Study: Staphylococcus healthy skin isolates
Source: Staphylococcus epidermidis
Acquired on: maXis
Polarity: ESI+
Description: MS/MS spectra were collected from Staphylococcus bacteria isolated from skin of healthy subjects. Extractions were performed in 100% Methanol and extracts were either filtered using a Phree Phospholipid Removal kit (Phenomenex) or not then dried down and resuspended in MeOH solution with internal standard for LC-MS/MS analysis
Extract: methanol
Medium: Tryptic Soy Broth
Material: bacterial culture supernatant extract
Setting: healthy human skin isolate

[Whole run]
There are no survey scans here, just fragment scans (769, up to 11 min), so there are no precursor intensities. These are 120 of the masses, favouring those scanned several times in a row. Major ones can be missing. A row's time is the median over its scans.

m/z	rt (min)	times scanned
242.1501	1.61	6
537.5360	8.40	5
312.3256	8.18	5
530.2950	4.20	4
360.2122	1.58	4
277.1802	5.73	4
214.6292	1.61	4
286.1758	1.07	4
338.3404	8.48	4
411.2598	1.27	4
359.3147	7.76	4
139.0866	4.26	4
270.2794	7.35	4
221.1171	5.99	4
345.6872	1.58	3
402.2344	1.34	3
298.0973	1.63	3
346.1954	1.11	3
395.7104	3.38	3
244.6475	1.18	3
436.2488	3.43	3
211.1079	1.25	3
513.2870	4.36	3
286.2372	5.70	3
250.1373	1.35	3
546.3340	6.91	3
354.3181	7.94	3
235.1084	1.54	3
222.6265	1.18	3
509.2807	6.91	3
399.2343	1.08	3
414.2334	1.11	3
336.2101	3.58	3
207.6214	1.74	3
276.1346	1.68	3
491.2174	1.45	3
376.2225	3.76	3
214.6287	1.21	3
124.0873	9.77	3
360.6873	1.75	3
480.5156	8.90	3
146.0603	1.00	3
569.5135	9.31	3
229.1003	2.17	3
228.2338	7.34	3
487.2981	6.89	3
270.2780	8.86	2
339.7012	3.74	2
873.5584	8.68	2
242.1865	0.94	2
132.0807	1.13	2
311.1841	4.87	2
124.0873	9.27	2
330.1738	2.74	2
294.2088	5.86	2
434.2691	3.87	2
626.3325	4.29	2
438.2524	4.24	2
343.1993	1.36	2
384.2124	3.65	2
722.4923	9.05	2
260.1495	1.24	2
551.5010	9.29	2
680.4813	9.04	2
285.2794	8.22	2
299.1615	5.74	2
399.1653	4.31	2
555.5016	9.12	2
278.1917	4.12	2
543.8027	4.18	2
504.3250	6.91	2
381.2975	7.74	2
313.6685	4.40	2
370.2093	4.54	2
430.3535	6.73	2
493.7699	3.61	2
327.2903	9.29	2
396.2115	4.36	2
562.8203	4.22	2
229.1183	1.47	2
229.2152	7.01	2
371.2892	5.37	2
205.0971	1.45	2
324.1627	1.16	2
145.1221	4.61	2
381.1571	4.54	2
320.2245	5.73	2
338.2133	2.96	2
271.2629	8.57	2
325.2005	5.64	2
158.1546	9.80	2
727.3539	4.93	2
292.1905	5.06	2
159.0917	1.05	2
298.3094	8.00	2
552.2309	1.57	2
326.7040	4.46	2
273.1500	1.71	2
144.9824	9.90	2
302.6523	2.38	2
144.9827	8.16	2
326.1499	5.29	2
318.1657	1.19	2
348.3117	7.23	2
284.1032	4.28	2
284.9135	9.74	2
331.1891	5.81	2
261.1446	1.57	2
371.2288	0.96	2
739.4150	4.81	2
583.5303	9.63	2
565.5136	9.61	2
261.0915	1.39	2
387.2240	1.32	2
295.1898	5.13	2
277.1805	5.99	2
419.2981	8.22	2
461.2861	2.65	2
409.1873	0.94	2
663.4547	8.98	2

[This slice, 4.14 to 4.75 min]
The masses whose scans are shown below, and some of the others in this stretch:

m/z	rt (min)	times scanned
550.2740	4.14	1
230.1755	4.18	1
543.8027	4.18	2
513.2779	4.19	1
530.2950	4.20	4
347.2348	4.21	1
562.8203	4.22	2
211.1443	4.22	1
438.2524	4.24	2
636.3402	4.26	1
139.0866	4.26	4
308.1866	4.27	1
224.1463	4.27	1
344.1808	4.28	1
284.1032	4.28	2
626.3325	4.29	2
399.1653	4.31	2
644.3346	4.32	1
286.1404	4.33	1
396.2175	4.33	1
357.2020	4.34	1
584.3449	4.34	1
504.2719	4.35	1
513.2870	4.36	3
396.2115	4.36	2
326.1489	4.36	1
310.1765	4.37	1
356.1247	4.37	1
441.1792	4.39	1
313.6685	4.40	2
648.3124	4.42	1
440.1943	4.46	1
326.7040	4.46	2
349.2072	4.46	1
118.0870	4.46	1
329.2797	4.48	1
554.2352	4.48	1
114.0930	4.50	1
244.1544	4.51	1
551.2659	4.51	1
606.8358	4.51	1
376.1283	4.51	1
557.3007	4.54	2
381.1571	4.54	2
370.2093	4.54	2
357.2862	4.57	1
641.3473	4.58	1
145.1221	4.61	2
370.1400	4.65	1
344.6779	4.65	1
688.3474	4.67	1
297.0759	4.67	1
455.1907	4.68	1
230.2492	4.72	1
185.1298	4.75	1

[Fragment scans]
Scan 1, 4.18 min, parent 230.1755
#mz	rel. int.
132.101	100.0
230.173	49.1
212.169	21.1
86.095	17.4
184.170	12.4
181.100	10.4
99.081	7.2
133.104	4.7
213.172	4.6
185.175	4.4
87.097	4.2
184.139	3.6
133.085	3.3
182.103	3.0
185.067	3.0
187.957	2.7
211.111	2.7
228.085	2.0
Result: C12H24NO3+; most likely C12H23NO3 as [M+H]+. No structure assigned.
Peak formulas, by exact mass:
- 86.095 C5H12N+
- 99.081 C6H11O+
- 132.101 C6H14NO2+
- 184.170 C11H22NO+
- 230.173 precursor

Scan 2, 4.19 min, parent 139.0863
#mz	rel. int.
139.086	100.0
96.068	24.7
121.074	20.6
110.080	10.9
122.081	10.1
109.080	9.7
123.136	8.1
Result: Ion formula C7H11N2O+; adduct and structure open. This scan alone may not settle the call.

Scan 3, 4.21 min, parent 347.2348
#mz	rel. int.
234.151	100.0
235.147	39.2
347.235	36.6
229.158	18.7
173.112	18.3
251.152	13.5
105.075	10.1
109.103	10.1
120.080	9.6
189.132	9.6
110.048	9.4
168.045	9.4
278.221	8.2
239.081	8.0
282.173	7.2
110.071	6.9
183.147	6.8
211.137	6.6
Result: C20H31N2O3+; most likely C20H30N2O3 as [M+H]+. No structure assigned. Class: Carboxylic acids and derivatives. This scan alone may not settle the call.
Peak formulas, by exact mass:
- 120.080 C8H10N+
- 168.045 C11H6NO+
- 183.147 C10H19N2O+
- 229.158 C16H21O+
- 234.151 C14H20NO2+
- 235.147 C18H19+
- 251.152 C17H19N2+
- 347.235 precursor

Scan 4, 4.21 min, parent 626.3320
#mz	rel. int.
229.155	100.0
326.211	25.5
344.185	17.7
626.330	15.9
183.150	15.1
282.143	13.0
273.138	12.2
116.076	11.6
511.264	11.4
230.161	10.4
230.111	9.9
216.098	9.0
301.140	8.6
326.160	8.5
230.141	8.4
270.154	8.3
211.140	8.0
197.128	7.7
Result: Tentative composition C31H44N7O7+. This scan alone may not settle the call.
Peak formulas, by exact mass:
- 183.150 C10H19N2O+
- 197.128 C10H17N2O2+
- 211.140 C6H19N4O4+
- 229.155 C11H21N2O3+
- 230.141 C12H16N5+
- 626.330 precursor

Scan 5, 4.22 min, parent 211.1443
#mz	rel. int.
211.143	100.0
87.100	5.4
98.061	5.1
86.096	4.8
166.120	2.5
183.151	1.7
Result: C11H19N2O2+; most likely C11H18N2O2 as [M+H]+. No structure assigned.
Peak formulas, by exact mass:
- 86.096 C5H12N+
- 98.061 C5H8NO+
- 183.151 C10H19N2O+
- 211.143 precursor

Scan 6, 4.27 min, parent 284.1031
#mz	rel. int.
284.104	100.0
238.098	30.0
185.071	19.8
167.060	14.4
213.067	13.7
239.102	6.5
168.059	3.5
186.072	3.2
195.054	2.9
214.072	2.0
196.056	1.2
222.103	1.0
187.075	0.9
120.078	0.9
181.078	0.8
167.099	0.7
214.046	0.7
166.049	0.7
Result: C15H14N3O3+; most likely C15H13N3O3 as [M+H]+. No structure assigned.
Possible structures for C15H13N3O3 [M+H]+ (probability):
- 2-(9H-pyrido[3,4-b]indole-3-carbonylamino)propanoic acid, CC(NC(=O)c1cc2c(cn1)[nH]c1ccccc12)C(=O)O: 29%
- CC(NC(=O)c1nccc2c1[nH]c1ccccc12)C(=O)O (in silico): 15%
- none of these: 56%
Peak formulas, by exact mass:
- 167.060 C11H7N2+
- 185.071 C11H9N2O+
- 195.054 C12H7N2O+
- 213.067 C12H9N2O2+
- 238.098 C14H12N3O+
- 284.104 precursor

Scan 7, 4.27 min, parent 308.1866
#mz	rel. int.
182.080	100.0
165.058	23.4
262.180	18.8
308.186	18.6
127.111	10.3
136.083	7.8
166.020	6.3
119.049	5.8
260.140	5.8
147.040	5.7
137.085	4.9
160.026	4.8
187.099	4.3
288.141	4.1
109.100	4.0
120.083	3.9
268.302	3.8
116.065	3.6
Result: C17H26NO4+; most likely C17H25NO4 as [M+H]+. No structure assigned.
Possible structures for C17H25NO4 [M+H]+ (probability):
- Tyr-C8:0, CCCCCCCC(=O)NC(Cc1ccc(O)cc1)C(=O)O: 7%
- CCCCCCCC(=O)NC(Cc1ccccc1O)C(=O)O (in silico): 4%
- none of these: 89%
Peak formulas, by exact mass:
- 109.100 C8H13+
- 119.049 C8H7O+
- 127.111 C8H15O+
- 182.080 C9H12NO3+
- 262.180 C16H24NO2+
- 308.186 precursor

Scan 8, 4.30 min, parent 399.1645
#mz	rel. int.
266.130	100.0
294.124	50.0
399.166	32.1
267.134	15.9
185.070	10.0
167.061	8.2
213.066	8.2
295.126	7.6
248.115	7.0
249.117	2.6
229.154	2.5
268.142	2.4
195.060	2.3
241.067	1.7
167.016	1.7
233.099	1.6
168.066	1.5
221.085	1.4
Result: C20H23N4O5+; most likely C20H22N4O5 as [M+H]+. No structure assigned.
Possible structures for C20H22N4O5 [M+H]+ (probability):
- CC(C)C(NC(=O)c1cc2c(cn1)[nH]c1ccccc12)C(=O)NC(CO)C(=O)O (in silico): 21%
- none of these: 79%
Peak formulas, by exact mass:
- 167.061 C11H7N2+
- 185.070 C11H9N2O+
- 213.066 C12H9N2O2+
- 266.130 C16H16N3O+
- 294.124 C17H16N3O2+
- 399.166 precursor

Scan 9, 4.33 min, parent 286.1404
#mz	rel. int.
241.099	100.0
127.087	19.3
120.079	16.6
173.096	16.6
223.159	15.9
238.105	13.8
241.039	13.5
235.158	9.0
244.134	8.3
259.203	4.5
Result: Tentative composition C12H20N3O5+. Some main peaks are unassigned, so the spectrum may be mixed.

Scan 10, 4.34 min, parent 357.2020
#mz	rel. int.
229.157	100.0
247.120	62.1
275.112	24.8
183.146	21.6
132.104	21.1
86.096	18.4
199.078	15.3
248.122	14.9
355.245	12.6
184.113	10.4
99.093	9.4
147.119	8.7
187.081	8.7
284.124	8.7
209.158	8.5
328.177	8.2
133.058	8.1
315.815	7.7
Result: Low-mass fragments fit 99.093 C5H11N2+, 86.096 C5H12N+. No formula scored well. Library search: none.

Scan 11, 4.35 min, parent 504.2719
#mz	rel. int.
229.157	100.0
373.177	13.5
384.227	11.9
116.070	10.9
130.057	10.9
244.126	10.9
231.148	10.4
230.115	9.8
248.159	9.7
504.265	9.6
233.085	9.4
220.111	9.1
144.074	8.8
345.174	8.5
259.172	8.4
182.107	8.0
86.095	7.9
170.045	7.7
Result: Tentative composition C26H38N3O7+. This scan alone may not settle the call.
Possible structures for C26H37N3O7 [M+H]+ (probability):
- CCC(C)C(NC(=O)C1CCCN1C(=O)C(NC(=O)c1ccccc1OC(C)=O)C(C)CC)C(=O)O: 10%
- none of these: 90%
Peak formulas, by exact mass:
- 86.095 C5H12N+
- 116.070 C5H10NO2+
- 170.045 C7H8NO4+
- 220.111 C16H14N+
- 231.148 C14H19N2O+
- 248.159 C10H22N3O4+
- 384.227 C22H30N3O3+
- 504.265 precursor

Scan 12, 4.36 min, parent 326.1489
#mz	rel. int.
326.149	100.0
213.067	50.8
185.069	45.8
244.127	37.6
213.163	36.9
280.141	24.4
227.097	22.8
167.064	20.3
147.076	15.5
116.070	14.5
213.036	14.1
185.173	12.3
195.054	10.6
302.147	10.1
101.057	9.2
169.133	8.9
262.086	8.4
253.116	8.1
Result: C18H20N3O3+; most likely C18H19N3O3 as [M+H]+. No structure assigned.

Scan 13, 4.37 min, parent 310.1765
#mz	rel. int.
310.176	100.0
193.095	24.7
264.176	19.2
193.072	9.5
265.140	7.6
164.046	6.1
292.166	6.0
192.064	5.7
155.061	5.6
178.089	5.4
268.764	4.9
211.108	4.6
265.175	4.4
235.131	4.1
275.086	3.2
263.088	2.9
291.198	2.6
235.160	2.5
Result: Tentative composition C15H24N3O4+. This spectrum alone may not be enough to confirm it.
Peak formulas, by exact mass:
- 155.061 C10H7N2+
- 164.046 C7H6N3O2+
- 192.064 C10H10NO3+
- 193.095 C10H13N2O2+
- 211.108 C10H15N2O3+
- 235.131 C14H19O3+
- 292.166 C15H22N3O3+
- 310.176 precursor

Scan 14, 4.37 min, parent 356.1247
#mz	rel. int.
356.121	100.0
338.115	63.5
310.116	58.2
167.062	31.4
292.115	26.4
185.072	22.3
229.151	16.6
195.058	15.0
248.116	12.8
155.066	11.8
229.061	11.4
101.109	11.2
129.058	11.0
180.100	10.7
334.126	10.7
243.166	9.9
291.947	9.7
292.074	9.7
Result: Neutral losses: H2O to 338.115. Low-mass fragments fit 101.109 C5H13N2+. No formula scored well. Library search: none.

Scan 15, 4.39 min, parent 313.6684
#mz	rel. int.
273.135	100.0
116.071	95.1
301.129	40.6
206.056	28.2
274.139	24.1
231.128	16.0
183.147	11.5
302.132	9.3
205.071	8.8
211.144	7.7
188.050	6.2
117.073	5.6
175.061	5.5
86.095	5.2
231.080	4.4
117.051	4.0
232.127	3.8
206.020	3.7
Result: Low-mass fragments fit 86.095 C5H12N+. No formula scored well. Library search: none.

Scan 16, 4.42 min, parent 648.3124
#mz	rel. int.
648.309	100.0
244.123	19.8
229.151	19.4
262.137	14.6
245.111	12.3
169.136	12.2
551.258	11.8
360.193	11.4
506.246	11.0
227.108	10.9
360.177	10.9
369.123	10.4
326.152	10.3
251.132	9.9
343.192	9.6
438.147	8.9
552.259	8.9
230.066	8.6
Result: C31H43N7NaO7+; most likely C31H43N7O7 as [M+Na]+. No structure assigned. Another ion of the same compound would help confirm this.
Peak formulas, by exact mass:
- 229.151 C9H22N2NaO3+
- 244.123 C5H18N5O6+
- 251.132 C8H19N4O5+
- 648.309 precursor

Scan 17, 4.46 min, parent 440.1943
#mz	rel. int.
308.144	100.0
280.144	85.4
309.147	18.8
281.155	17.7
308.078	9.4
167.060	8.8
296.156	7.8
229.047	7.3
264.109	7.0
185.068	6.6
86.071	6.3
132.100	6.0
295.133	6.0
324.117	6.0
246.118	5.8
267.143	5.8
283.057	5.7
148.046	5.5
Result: C22H26N5O5+; most likely C22H25N5O5 as [M+H]+. No structure assigned. This scan alone may not settle the call.
Possible structures for C22H25N5O5 [M+H]+ (probability):
- CC(C)CC(NC(=O)c1cc2c(cn1)[nH]c1ccccc12)C(=O)NC(CC(N)=O)C(=O)O (in silico): 13%
- none of these: 87%
Peak formulas, by exact mass:
- 86.071 C3H8N3+
- 167.060 C11H7N2+
- 229.047 C13H9O4+
- 246.118 C8H16N5O4+
- 264.109 C11H14N5O3+
- 267.143 C12H19N4O3+
- 280.144 C17H18N3O+
- 281.155 C19H21O2+
- 283.057 C16H11O5+
- 295.133 C19H19O3+

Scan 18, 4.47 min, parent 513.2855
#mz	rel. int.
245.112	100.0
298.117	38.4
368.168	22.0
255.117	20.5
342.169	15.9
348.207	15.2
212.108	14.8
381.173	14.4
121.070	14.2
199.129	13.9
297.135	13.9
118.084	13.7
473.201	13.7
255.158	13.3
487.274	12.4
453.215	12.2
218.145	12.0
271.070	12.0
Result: Low-mass fragments fit 118.084 C5H12NO2+. No formula scored well. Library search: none.

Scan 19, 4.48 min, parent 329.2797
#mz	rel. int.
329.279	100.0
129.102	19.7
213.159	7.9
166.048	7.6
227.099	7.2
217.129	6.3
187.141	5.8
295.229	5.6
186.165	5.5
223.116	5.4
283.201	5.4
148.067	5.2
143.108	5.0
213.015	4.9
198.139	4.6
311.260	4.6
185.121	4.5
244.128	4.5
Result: Tentative composition C18H37N2O3+. This scan alone may not settle the call.

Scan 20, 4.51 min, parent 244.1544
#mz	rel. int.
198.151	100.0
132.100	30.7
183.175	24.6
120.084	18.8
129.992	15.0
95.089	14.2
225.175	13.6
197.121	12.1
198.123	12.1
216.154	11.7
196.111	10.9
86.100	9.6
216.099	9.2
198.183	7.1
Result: Ion formula C12H22NO4+; adduct and structure open. This scan alone may not settle the call.

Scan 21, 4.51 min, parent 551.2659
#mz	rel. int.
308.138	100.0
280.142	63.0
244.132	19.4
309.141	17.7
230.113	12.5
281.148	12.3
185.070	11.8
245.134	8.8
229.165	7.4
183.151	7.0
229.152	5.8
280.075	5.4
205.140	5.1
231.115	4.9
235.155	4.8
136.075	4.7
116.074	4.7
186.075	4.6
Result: C28H35N6O6+; most likely C28H34N6O6 as [M+H]+. No structure assigned. This scan alone may not settle the call.
Peak formulas, by exact mass:
- 136.075 C8H10NO+
- 183.151 C10H19N2O+
- 185.070 C11H9N2O+
- 205.140 C6H17N6O2+
- 229.152 C11H21N2O3+
- 229.165 C10H21N4O2+
- 230.113 C9H16N3O4+

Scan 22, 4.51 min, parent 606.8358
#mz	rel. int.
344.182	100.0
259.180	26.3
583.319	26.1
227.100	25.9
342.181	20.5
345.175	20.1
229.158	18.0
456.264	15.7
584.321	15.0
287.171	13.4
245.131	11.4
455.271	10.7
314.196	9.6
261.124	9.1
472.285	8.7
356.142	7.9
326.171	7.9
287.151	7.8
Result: No formula scored well. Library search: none.

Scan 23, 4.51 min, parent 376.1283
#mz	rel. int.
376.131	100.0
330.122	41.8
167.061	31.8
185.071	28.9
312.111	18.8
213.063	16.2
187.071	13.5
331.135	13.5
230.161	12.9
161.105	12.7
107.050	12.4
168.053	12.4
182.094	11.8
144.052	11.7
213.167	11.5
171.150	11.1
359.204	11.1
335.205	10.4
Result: Tentative composition C21H18N3O4+.
Possible structures for C21H17N3O4 [M+H]+ (probability):
- O=C(NC(Cc1ccc(O)cc1)C(=O)O)c1cc2c(cn1)[nH]c1ccccc12: 10%
- none of these: 90%
Peak formulas, by exact mass:
- 107.050 C7H7O+
- 167.061 C11H7N2+
- 185.071 C11H9N2O+
- 187.071 C7H11N2O4+
- 213.063 C12H9N2O2+
- 312.111 C20H14N3O+
- 330.122 C20H16N3O2+
- 376.131 precursor

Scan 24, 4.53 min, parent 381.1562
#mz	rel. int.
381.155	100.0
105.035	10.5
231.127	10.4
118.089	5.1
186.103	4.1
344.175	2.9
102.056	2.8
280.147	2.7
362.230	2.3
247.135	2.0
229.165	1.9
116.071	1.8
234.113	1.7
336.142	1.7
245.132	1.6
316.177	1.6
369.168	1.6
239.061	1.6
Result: Low-mass fragments fit 116.071 C5H10NO2+, 102.056 C4H8NO2+. No formula scored well. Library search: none.

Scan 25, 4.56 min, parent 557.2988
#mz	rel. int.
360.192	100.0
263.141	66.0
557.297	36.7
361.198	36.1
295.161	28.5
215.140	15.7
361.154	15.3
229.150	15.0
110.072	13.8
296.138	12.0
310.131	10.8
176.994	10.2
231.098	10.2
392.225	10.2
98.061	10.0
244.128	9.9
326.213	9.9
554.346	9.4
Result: Tentative composition C29H41N4O7+. This scan alone may not settle the call.
Peak formulas, by exact mass:
- 98.061 C5H8NO+
- 110.072 C5H8N3+
- 215.140 C10H19N2O3+
- 231.098 C9H15N2O5+
- 244.128 C10H18N3O4+
- 295.161 C10H23N4O6+
- 296.138 C17H18N3O2+
- 361.154 C17H21N4O5+
- 557.297 precursor

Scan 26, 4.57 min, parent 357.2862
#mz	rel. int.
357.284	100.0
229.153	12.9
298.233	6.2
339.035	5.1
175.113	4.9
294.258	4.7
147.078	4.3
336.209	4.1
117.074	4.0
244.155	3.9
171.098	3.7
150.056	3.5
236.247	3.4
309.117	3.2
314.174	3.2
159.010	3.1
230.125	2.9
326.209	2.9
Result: [M+H]+ of C18H36N4O3; a weak lead is Arg-C12:0, CCCCCCCCCCCC(=O)NC(CCCNC(=N)N)C(=O)O or something close to it. This scan alone may not settle the call.
Peak formulas, by exact mass:
- 147.078 C5H11N2O3+
- 150.056 C8H8NO2+
- 175.113 C12H15O+
- 229.153 C11H21N2O3+
- 357.284 precursor

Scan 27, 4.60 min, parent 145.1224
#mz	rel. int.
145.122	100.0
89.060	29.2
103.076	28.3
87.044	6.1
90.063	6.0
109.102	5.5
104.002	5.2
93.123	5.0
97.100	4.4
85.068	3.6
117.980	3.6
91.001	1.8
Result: C8H17O2+; most likely C8H16O2 as [M+H]+. No structure assigned. Class: Fatty Acyls.
Possible structures for C8H16O2 [M+H]+ (probability):
- octanoate, CCCCCCCC(=O)O: 47%
- 6-Methylheptanoic acid, CC(C)CCCCC(=O)O: 12%
- 5-Methylheptanoic acid, CCC(C)CCCC(=O)O: 4%
- none of these: 37%
Peak formulas, by exact mass:
- 87.044 C4H7O2+
- 97.100 C7H13+
- 103.076 C5H11O2+
- 109.102 C8H13+
- 145.122 precursor

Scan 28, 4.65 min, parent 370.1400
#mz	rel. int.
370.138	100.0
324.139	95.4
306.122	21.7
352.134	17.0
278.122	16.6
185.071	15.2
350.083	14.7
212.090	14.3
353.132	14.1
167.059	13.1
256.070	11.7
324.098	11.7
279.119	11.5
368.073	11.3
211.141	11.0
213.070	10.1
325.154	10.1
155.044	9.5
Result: Neutral losses: C2H6O to 324.098, CH2O2 + H2O to 306.122, C8H13NO5 to 167.059. No formula scored well. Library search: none.

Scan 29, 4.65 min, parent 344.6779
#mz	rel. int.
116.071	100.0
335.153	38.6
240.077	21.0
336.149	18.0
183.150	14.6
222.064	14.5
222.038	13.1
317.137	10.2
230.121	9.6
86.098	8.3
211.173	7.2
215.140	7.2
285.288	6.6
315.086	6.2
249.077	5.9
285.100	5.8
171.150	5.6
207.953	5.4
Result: Low-mass fragments fit 116.071 C5H10NO2+, 86.098 C5H12N+. No formula scored well. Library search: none.

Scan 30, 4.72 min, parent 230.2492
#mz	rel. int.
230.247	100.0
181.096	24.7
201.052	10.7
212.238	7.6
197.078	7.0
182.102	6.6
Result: Tentative composition C14H32NO+. This scan alone may not settle the call.

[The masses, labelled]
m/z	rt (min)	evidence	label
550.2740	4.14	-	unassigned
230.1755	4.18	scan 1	probably C12H23NO3 [M+H]+
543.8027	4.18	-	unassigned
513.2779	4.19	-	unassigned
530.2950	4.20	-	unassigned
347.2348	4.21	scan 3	probably C20H30N2O3 [M+H]+
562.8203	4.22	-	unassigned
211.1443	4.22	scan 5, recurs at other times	probably C11H18N2O2 [M+H]+ (perhaps background, or a peak's tail)
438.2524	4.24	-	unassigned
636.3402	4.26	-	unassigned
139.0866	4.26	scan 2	probably C7H11N2O+
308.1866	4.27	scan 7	probably C17H25NO4 [M+H]+
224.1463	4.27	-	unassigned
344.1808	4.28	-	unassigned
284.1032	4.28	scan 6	probably C15H13N3O3 [M+H]+
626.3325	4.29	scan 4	tentatively C31H44N7O7+
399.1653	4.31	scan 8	probably C20H22N4O5 [M+H]+
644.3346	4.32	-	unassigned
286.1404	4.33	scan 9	tentatively C12H20N3O5+ (the spectrum may be mixed)
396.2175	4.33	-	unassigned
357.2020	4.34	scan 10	unassigned
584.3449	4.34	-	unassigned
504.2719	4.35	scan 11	tentatively C26H38N3O7+
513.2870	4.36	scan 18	unassigned
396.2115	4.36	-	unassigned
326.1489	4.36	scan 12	probably C18H19N3O3 [M+H]+
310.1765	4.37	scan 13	tentatively C15H24N3O4+
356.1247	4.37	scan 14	unassigned
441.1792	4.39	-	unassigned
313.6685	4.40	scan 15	unassigned
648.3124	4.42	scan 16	probably C31H43N7O7 [M+Na]+
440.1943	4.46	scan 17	probably C22H25N5O5 [M+H]+
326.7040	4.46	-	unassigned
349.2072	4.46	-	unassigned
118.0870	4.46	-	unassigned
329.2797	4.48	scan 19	tentatively C18H37N2O3+
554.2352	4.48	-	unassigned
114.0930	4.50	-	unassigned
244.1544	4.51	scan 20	probably C12H22NO4+
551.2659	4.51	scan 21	probably C28H34N6O6 [M+H]+
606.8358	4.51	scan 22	unassigned
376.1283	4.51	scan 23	tentatively C21H18N3O4+
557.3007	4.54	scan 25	tentatively C29H41N4O7+
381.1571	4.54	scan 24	unassigned
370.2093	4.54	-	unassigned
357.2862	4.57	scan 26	tentatively Arg-C12:0 or an isomer, C18H36N4O3 [M+H]+
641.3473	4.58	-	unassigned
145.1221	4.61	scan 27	probably C8H16O2 [M+H]+
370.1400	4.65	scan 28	unassigned
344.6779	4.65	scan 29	unassigned
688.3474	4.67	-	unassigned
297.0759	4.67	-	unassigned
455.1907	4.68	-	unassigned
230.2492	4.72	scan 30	tentatively C14H32NO+
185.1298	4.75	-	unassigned